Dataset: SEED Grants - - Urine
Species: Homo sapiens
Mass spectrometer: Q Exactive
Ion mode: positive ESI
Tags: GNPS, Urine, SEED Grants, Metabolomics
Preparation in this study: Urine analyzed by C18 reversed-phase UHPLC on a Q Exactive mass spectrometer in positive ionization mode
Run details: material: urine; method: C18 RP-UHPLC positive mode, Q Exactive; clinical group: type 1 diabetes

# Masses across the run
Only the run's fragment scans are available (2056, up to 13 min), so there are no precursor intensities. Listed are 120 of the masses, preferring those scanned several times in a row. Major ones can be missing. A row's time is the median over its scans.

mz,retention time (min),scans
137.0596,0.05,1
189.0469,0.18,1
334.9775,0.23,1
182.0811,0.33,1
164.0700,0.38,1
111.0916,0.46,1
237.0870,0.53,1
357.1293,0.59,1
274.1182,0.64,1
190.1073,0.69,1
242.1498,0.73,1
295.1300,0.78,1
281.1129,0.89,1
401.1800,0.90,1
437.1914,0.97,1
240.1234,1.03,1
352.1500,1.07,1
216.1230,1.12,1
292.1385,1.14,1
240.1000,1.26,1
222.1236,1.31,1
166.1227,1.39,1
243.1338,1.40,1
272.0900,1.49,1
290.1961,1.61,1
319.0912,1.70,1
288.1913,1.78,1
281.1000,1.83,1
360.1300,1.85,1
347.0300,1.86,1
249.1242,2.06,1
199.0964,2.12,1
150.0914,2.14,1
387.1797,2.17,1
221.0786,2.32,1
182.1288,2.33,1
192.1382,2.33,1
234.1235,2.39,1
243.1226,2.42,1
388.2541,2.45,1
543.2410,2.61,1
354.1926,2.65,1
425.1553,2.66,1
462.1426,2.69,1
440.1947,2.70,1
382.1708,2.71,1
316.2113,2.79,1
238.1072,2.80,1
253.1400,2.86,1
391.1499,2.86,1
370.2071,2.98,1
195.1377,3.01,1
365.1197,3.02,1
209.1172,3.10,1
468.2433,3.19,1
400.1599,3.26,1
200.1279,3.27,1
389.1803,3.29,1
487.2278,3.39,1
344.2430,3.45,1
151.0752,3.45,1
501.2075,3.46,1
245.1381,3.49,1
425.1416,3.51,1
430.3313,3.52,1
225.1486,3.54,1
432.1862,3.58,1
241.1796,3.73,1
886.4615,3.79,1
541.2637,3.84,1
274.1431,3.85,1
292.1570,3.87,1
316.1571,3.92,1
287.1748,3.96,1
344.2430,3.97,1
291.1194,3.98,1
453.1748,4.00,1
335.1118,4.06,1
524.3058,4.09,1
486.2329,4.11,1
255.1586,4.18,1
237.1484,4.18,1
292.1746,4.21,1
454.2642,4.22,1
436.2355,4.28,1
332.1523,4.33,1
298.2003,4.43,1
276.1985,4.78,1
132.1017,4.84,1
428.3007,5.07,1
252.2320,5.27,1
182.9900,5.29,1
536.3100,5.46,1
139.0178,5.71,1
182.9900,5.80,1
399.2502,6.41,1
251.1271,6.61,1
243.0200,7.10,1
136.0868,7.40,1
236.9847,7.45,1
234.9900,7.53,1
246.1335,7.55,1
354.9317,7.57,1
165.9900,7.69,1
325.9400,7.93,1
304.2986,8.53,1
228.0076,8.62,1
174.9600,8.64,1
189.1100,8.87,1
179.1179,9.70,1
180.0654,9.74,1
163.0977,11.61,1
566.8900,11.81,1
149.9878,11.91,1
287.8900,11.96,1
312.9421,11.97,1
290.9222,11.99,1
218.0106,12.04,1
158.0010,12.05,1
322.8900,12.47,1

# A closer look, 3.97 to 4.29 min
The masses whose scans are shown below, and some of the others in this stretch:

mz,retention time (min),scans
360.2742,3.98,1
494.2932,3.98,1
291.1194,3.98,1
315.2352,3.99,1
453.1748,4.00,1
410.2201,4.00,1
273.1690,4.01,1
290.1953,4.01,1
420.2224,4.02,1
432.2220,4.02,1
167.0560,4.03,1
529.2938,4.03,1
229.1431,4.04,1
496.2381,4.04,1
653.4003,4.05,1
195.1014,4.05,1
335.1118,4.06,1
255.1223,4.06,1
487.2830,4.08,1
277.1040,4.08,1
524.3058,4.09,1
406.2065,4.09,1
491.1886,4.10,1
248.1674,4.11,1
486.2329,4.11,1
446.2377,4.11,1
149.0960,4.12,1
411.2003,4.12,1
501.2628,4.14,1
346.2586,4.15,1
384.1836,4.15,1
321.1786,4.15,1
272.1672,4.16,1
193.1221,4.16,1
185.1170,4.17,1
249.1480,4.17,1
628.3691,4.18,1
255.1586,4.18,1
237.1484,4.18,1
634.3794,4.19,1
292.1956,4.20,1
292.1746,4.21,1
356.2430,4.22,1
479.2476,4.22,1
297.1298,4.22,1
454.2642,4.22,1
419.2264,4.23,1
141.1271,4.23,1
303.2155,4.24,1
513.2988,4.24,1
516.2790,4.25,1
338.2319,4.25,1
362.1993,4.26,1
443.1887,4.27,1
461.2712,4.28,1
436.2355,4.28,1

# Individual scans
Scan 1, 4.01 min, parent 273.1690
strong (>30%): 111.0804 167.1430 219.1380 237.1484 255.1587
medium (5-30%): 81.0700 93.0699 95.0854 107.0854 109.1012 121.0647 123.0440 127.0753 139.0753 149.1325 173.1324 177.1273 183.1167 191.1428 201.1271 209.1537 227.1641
Ion C14H25O5+, likely [M+H]+ of C14H24O5; structure open. Estimated probability 0.94.
Ranked candidates for C14H24O5 [M+H]+:
3-oxotetradecanedioic acid, O=C(O)CCCCCCCCCCC(=O)CC(=O)O 12%
not listed 88%
Peaks:
255.1587 C14H23O4+
237.1484 C14H21O3+
227.1641 C13H23O3+
219.1380 C14H19O2+
209.1537 C13H21O2+
201.1271 C14H17O+
191.1428 C13H19O+
183.1167 C14H15+
177.1273 C12H17O+
173.1324 C13H17+
167.1430 C11H19O+
149.1325 C11H17+
139.0753 C8H11O2+
127.0753 C7H11O2+
123.0440 C7H7O2+
121.0647 C8H9O+
111.0804 C7H11O+
109.1012 C8H13+
107.0854 C8H11+
95.0854 C7H11+
93.0699 C7H9+
81.0700 C6H9+

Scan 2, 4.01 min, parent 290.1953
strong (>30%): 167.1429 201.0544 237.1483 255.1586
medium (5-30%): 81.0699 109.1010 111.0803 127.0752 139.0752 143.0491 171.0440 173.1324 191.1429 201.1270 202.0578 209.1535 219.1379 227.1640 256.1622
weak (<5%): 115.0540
Appears at about the same time as scan 1, and the two masses fit one molecule, C14H24O5, as [M+H]+ there and [M+NH4]+ here. The ion is then C14H28NO5+.
Peaks:
255.1586 C14H23O4+
237.1483 C14H21O3+
227.1640 C13H23O3+
219.1379 C14H19O2+
209.1535 C13H21O2+
201.1270 C14H17O+
191.1429 C13H19O+
173.1324 C13H17+
167.1429 C11H19O+
143.0491 C10H7O+
139.0752 C8H11O2+
127.0752 C7H11O2+
115.0540 C9H7+
111.0803 C7H11O+
109.1010 C8H13+
81.0699 C6H9+

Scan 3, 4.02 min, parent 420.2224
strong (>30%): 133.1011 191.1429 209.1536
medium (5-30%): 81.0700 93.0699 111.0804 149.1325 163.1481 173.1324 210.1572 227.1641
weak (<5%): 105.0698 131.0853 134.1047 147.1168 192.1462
Ion C19H34NO9+, likely [M+NH4]+ of C19H30O9; structure open. Estimated probability 0.97.
Peaks:
227.1641 C13H23O3+
209.1536 C13H21O2+
191.1429 C13H19O+
173.1324 C13H17+
163.1481 C12H19+
149.1325 C11H17+
147.1168 C11H15+
133.1011 C10H13+
131.0853 C10H11+
111.0804 C7H11O+
105.0698 C8H9+
93.0699 C7H9+
81.0700 C6H9+

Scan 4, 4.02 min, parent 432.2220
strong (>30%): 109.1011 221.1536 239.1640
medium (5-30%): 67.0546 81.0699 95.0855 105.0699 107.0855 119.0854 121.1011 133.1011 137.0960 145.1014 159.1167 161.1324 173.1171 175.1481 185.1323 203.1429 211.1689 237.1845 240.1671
Ion formula C20H34NO9+; adduct and structure open. Estimated probability 0.98.
Peaks:
239.1640 C14H23O3+
237.1845 C15H25O2+
221.1536 C14H21O2+
211.1689 C13H23O2+
203.1429 C14H19O+
185.1323 C14H17+
175.1481 C13H19+
173.1171 C9H17O3+
161.1324 C12H17+
159.1167 C12H15+
145.1014 C11H13+
137.0960 C9H13O+
133.1011 C10H13+
121.1011 C9H13+
119.0854 C9H11+
109.1011 C8H13+
107.0855 C8H11+
105.0699 C8H9+
95.0855 C7H11+
81.0699 C6H9+
67.0546 C5H7+

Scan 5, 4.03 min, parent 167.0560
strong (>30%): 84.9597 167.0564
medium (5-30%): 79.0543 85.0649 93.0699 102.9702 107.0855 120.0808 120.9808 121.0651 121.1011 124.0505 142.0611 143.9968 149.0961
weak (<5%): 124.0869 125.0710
Ion C6H7N4O2+, likely [M+H]+ of C6H6N4O2; structure open. Some main peaks are unassigned, so the spectrum may be mixed.

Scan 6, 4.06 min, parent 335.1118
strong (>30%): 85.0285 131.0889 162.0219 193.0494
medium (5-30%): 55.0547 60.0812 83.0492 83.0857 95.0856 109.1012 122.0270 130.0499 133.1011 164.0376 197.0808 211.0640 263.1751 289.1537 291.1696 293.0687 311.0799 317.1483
Tentative composition C17H19O7+.

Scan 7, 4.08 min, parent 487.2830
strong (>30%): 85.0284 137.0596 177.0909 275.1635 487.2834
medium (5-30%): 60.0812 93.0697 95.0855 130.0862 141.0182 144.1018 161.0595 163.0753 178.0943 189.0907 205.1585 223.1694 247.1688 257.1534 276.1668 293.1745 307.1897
Ranked ion formulas (unconfirmed): C24H43N2O6S+, score 0.67. Under C24H43N2O6S+: fragments: 307.1897 C18H27O4+, 293.1745 C17H25O4+, 275.1635 C17H23O3+, 257.1534 C17H21O2+, 247.1688 C16H23O2+, 223.1694 C14H23O2+, 205.1585 C14H21O+, 189.0907 C12H13O2+, 177.0909 C11H13O2+, 163.0753 C10H11O2+, 161.0595 C10H9O2+, 144.1018 C7H14NO2+, 141.0182 C6H5O4+, 137.0596 C8H9O2+, 130.0862 C6H12NO2+, 95.0855 C7H11+, 93.0697 C7H9+, 85.0284 C4H5O2+, 60.0812 C3H10N+.

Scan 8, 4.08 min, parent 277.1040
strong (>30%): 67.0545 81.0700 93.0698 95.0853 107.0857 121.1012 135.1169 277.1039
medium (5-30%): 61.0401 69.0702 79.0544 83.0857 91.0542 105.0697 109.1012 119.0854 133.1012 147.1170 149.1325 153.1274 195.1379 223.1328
Ion C13H18NaO5+, likely [M+Na]+ of C13H18O5; structure open. Another ion of the same compound would help confirm this. Estimated probability 0.84.
Peaks:
277.1039 C13H18NaO5+ (precursor)
153.1274 C10H17O+
149.1325 C11H17+
147.1170 C11H15+
135.1169 C10H15+
133.1012 C10H13+
121.1012 C9H13+
119.0854 C9H11+
109.1012 C8H13+
107.0857 C8H11+
105.0697 C8H9+
95.0853 C7H11+
93.0698 C7H9+
91.0542 C7H7+
83.0857 C6H11+
81.0700 C6H9+
79.0544 C6H7+
69.0702 C5H9+
67.0545 C5H7+

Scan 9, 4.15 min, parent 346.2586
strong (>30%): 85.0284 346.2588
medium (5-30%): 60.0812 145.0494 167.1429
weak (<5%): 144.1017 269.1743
Level 3: CAR 11:0;O | C18H35NO5 | [M+H]+.
Peaks:
346.2588 C18H36NO5+ (precursor)
269.1743 C15H25O4+
167.1429 C11H19O+
145.0494 C6H9O4+
144.1017 C7H14NO2+
85.0284 C4H5O2+
60.0812 C3H10N+

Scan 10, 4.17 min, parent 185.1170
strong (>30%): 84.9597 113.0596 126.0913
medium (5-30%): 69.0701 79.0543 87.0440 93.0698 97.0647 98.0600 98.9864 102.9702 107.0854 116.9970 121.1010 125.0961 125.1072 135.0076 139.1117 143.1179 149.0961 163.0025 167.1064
Tentative composition C10H17O3+. Some main peaks are unassigned, so the spectrum may be mixed.

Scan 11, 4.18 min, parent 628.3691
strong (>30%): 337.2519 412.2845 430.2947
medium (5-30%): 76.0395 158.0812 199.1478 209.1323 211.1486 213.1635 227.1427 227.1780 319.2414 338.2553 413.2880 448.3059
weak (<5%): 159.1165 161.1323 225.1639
Ion C32H54NO11+, likely [M+H]+ of C32H53NO11; structure open. Estimated probability 0.97. Class: Steroids and steroid derivatives.
Ranked candidates for C32H53NO11 [M+H]+:
CC(CCC(=O)NCC(=O)O)C1CCC2C3C(O)CC4CC(OC5OC(CO)C(O)C(O)C5O)CCC4(C)C3CC(O)C12C (in silico) 8%
CC(CCC(=O)NCC(=O)O)C1CCC2C3C(O)CC4CC(O)CCC4(C)C3CC(OC3OC(CO)C(O)C(O)C3O)C12C (in silico) 3%
not listed 89%
Peaks:
448.3059 C26H42NO5+
430.2947 C26H40NO4+
337.2519 C24H33O+
319.2414 C24H31+
227.1427 C16H19O+
225.1639 C17H21+
213.1635 C16H21+
211.1486 C16H19+
209.1323 C16H17+
199.1478 C15H19+
161.1323 C12H17+
159.1165 C12H15+
158.0812 C7H12NO3+
76.0395 C2H6NO2+

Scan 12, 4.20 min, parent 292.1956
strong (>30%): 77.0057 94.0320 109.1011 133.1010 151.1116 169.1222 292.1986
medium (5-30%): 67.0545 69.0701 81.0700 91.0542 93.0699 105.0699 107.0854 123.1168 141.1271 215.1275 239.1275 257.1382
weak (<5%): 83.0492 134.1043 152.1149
Small ions: 141.1271 C9H17O+, 91.0542 C7H7+, 81.0700 C6H9+, 69.0701 C5H9+, 67.0545 C5H7+.

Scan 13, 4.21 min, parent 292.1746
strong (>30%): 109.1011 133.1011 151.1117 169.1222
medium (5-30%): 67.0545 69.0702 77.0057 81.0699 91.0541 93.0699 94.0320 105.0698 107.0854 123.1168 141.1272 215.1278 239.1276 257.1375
Ranked ion formulas (unconfirmed): C13H26NO6+, score 0.54. Under C13H26NO6+: assigned product ions: 257.1375 C13H21O5+, 239.1276 C13H19O4+, 215.1278 C11H19O4+, 169.1222 C10H17O2+, 151.1117 C10H15O+, 141.1272 C9H17O+, 133.1011 C10H13+, 123.1168 C9H15+, 109.1011 C8H13+, 107.0854 C8H11+, 105.0698 C8H9+, 93.0699 C7H9+, 91.0541 C7H7+, 81.0699 C6H9+, 69.0702 C5H9+, 67.0545 C5H7+.

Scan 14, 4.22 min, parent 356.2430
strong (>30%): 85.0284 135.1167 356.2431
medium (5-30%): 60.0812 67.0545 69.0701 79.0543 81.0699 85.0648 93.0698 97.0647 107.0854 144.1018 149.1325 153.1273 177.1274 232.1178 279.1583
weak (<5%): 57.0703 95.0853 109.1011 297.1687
Level 3: CAR 12:2;O | C19H33NO5 | [M+H]+.
Peaks:
356.2431 C19H34NO5+ (precursor)
297.1687 C16H25O5+
279.1583 C16H23O4+
232.1178 C10H18NO5+
177.1274 C12H17O+
153.1273 C10H17O+
149.1325 C11H17+
144.1018 C7H14NO2+
135.1167 C10H15+
109.1011 C8H13+
107.0854 C8H11+
97.0647 C6H9O+
95.0853 C7H11+
93.0698 C7H9+
85.0648 C5H9O+
85.0284 C4H5O2+
81.0699 C6H9+
79.0543 C6H7+
69.0701 C5H9+
67.0545 C5H7+
60.0812 C3H10N+
57.0703 C4H9+

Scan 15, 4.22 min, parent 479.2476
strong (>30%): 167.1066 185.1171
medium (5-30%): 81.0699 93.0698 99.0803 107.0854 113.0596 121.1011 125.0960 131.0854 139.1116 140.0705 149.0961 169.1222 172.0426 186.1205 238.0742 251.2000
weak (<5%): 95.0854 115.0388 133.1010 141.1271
Small ions: 169.1222 C10H17O2+, 149.0961 C10H13O+, 140.0705 C7H10NO2+, 139.1116 C9H15O+, 131.0854 C10H11+, 125.0960 C8H13O+, 121.1011 C9H13+, 113.0596 C6H9O2+, 107.0854 C8H11+, 99.0803 C6H11O+, 93.0698 C7H9+, 81.0699 C6H9+.

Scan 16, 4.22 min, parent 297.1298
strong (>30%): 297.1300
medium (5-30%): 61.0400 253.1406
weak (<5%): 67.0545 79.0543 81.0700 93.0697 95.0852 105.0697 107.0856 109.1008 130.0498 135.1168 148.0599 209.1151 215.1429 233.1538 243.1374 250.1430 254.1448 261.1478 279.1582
Precursor loses CO2 to 253.1406. Small ions: 135.1168 C10H15+, 130.0498 C5H8NO3+, 109.1008 C8H13+, 107.0856 C8H11+, 105.0697 C8H9+, 95.0852 C7H11+, 93.0697 C7H9+, 81.0700 C6H9+, 79.0543 C6H7+, 67.0545 C5H7+.

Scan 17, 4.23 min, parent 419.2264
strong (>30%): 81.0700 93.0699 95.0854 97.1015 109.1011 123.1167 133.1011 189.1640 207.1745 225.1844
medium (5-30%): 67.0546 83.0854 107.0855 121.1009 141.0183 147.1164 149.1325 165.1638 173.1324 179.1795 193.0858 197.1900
Ion C20H35O9+, likely [M+H]+ of C20H34O9; structure open. Estimated probability 0.85.
Peaks:
225.1844 C14H25O2+
207.1745 C14H23O+
197.1900 C13H25O+
193.0858 C11H13O3+
189.1640 C14H21+
179.1795 C13H23+
173.1324 C13H17+
165.1638 C12H21+
149.1325 C11H17+
147.1164 C11H15+
141.0183 C6H5O4+
133.1011 C10H13+
123.1167 C9H15+
121.1009 C9H13+
109.1011 C8H13+
107.0855 C8H11+
97.1015 C7H13+
95.0854 C7H11+
93.0699 C7H9+
83.0854 C6H11+
81.0700 C6H9+
67.0546 C5H7+

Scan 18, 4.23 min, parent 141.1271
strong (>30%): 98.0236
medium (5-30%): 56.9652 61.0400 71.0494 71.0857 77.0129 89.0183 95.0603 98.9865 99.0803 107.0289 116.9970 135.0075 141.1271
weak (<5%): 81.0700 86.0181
Ion C9H17O+, likely [M+H]+ of C9H16O; structure open. Some main peaks are unassigned, so the spectrum may be mixed.

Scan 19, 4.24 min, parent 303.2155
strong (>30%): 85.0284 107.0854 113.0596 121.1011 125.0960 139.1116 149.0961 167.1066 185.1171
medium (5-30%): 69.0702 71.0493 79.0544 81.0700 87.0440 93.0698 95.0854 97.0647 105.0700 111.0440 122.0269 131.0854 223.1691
Ranked ion formulas (unconfirmed): C16H31O5+, score 0.35. Small ions: 139.1116 C9H15O+, 131.0854 C10H11+, 125.0960 C8H13O+, 121.1011 C9H13+, 113.0596 C6H9O2+, 107.0854 C8H11+, 105.0700 C8H9+, 97.0647 C6H9O+, 95.0854 C7H11+, 93.0698 C7H9+, 87.0440 C4H7O2+, 85.0284 C4H5O2+, 81.0700 C6H9+, 79.0544 C6H7+, 71.0493 C4H7O+, 69.0702 C5H9+.

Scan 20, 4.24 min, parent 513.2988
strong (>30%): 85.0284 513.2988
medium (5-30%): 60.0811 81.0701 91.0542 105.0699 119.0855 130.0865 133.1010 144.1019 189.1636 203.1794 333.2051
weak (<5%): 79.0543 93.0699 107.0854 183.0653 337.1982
Ranked ion formulas (unconfirmed): C26H45N2O6S+, score 0.60. Under C26H45N2O6S+: fragments: 337.1982 C23H29S+, 333.2051 C20H29O4+, 203.1794 C15H23+, 189.1636 C14H21+, 183.0653 C9H11O4+, 144.1019 C7H14NO2+, 133.1010 C10H13+, 130.0865 C6H12NO2+, 119.0855 C9H11+, 107.0854 C8H11+, 105.0699 C8H9+, 93.0699 C7H9+, 91.0542 C7H7+, 85.0284 C4H5O2+, 81.0701 C6H9+, 79.0543 C6H7+, 60.0811 C3H10N+.

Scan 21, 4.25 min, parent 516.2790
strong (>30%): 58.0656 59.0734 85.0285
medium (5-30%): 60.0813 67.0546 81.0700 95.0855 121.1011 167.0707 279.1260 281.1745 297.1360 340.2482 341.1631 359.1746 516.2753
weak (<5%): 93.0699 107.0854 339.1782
Tentative composition C25H42NO10+. Estimated probability 0.63.
Peaks:
516.2753 C25H42NO10+ (precursor)
340.2482 C19H34NO4+
281.1745 C16H25O4+
167.0707 C9H11O3+
121.1011 C9H13+
107.0854 C8H11+
95.0855 C7H11+
93.0699 C7H9+
85.0285 C4H5O2+
81.0700 C6H9+
67.0546 C5H7+
60.0813 C3H10N+
58.0656 C3H8N+

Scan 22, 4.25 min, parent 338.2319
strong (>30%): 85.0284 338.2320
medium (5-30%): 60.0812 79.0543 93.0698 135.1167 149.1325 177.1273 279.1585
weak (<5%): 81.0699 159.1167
Comes out with scan 14, and the two masses fit one molecule, C19H33NO5, as [M+H]+ there and [M+H-H2O]+ here. Going by this scan only: CAR 12:3, C19H31NO4, [M+H]+; acylcarnitine by its class-specific fragments.
Peaks:
338.2320 C19H32NO4+ (precursor)
279.1585 C16H23O4+
177.1273 C12H17O+
159.1167 C12H15+
149.1325 C11H17+
135.1167 C10H15+
93.0698 C7H9+
85.0284 C4H5O2+
81.0699 C6H9+
79.0543 C6H7+
60.0812 C3H10N+

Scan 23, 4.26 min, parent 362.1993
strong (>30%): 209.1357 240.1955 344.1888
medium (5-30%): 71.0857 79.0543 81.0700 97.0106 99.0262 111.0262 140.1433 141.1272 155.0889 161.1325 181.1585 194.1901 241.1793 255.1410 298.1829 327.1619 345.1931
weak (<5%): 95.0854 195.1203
Ion C17H32NO5S+, likely [M+H]+ of C17H31NO5S; structure open. Estimated probability 0.86.
Peaks:
344.1888 C17H30NO4S+
327.1619 C17H27O4S+
298.1829 C16H28NO2S+
255.1410 C14H23O2S+
241.1793 C14H25O3+
240.1955 C14H26NO2+
209.1357 C13H21S+
195.1203 C12H19S+
194.1901 C13H24N+
181.1585 C12H21O+
161.1325 C12H17+
155.0889 C9H15S+
141.1272 C9H17O+
140.1433 C9H18N+
111.0262 C6H7S+
99.0262 C5H7S+
97.0106 C5H5S+
95.0854 C7H11+
81.0700 C6H9+
79.0543 C6H7+
71.0857 C5H11+

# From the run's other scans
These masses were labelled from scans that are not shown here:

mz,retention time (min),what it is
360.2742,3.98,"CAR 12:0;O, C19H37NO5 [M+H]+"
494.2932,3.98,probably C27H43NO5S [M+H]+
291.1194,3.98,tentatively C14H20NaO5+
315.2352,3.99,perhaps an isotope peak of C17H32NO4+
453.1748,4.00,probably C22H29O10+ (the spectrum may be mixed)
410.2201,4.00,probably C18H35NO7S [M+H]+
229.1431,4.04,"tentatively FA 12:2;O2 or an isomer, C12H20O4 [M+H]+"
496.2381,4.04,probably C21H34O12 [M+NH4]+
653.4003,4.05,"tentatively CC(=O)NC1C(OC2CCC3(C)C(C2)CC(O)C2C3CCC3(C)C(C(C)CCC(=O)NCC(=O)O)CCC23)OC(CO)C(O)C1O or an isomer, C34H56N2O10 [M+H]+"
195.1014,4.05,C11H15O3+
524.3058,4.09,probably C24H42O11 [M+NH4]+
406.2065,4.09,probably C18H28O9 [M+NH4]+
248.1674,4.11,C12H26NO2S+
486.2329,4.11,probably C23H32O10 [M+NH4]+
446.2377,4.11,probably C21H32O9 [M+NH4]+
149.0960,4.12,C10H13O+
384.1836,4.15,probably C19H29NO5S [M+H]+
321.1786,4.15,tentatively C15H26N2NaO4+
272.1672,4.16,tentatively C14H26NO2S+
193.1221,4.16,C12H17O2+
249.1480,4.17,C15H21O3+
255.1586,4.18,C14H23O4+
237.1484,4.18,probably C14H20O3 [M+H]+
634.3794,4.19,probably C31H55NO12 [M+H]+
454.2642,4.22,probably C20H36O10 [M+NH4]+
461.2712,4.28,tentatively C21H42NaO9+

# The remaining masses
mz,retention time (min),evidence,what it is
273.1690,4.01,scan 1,probably C14H24O5 [M+H]+
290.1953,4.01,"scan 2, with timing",probably [M+NH4]+ of the molecule that gives 273.1690 (C14H24O5)
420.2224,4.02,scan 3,probably C19H30O9 [M+NH4]+
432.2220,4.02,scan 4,C20H34NO9+
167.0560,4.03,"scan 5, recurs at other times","probably C6H6N4O2 [M+H]+ (the spectrum may be mixed) (perhaps background, or a peak's tail)"
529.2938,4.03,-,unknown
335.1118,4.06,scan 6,tentatively C17H19O7+
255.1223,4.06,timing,probably [M+H]+ of the molecule that gives 277.1040 (C13H18O5)
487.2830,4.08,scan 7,unknown
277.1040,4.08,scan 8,probably C13H18O5 [M+Na]+
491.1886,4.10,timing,probably [M+Na]+ of the molecule that gives 486.2329 (C23H32O10)
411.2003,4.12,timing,probably [M+H-H2O]+ of the molecule that gives 446.2377 (C21H32O9)
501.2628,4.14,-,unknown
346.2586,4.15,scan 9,"CAR 11:0;O, C18H35NO5 [M+H]+"
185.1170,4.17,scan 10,tentatively C10H17O3+ (the spectrum may be mixed)
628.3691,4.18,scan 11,probably C32H53NO11 [M+H]+
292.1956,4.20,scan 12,unknown
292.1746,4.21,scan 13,unknown
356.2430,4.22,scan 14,"CAR 12:2;O, C19H33NO5 [M+H]+"
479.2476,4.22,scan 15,unknown
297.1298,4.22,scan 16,unknown
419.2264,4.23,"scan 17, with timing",probably [M+H-H2O]+ of the molecule that gives 454.2642 (C20H36O10)
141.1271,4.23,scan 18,probably C9H16O [M+H]+ (the spectrum may be mixed)
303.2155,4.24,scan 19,unknown
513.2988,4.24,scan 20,unknown
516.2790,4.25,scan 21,tentatively C25H42NO10+
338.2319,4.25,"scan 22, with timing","CAR 12:3, C19H31NO4 [M+H]+, though it may just be [M+H-H2O]+ of the molecule that gives 356.2430 (CAR 12:2;O)"
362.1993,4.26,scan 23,probably C17H31NO5S [M+H]+
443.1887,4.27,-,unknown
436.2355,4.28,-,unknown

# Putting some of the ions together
- At 4.01 min, 2 masses probably come from one molecule, C14H24O5: 273.1690 [M+H]+ and 290.1953 [M+NH4]+.
- At 4.08 min, 2 masses probably come from one molecule, C13H18O5: 277.1040 [M+Na]+ and 255.1223 [M+H]+.
- At 4.11 min, 2 masses probably come from one molecule, C23H32O10: 486.2329 [M+NH4]+ and 491.1886 [M+Na]+.
- At 4.11 min, 2 masses probably come from one molecule, C21H32O9: 446.2377 [M+NH4]+ and 411.2003 [M+H-H2O]+.
- At 4.22 min, 2 masses probably come from one molecule, C20H36O10: 454.2642 [M+NH4]+ and 419.2264 [M+H-H2O]+.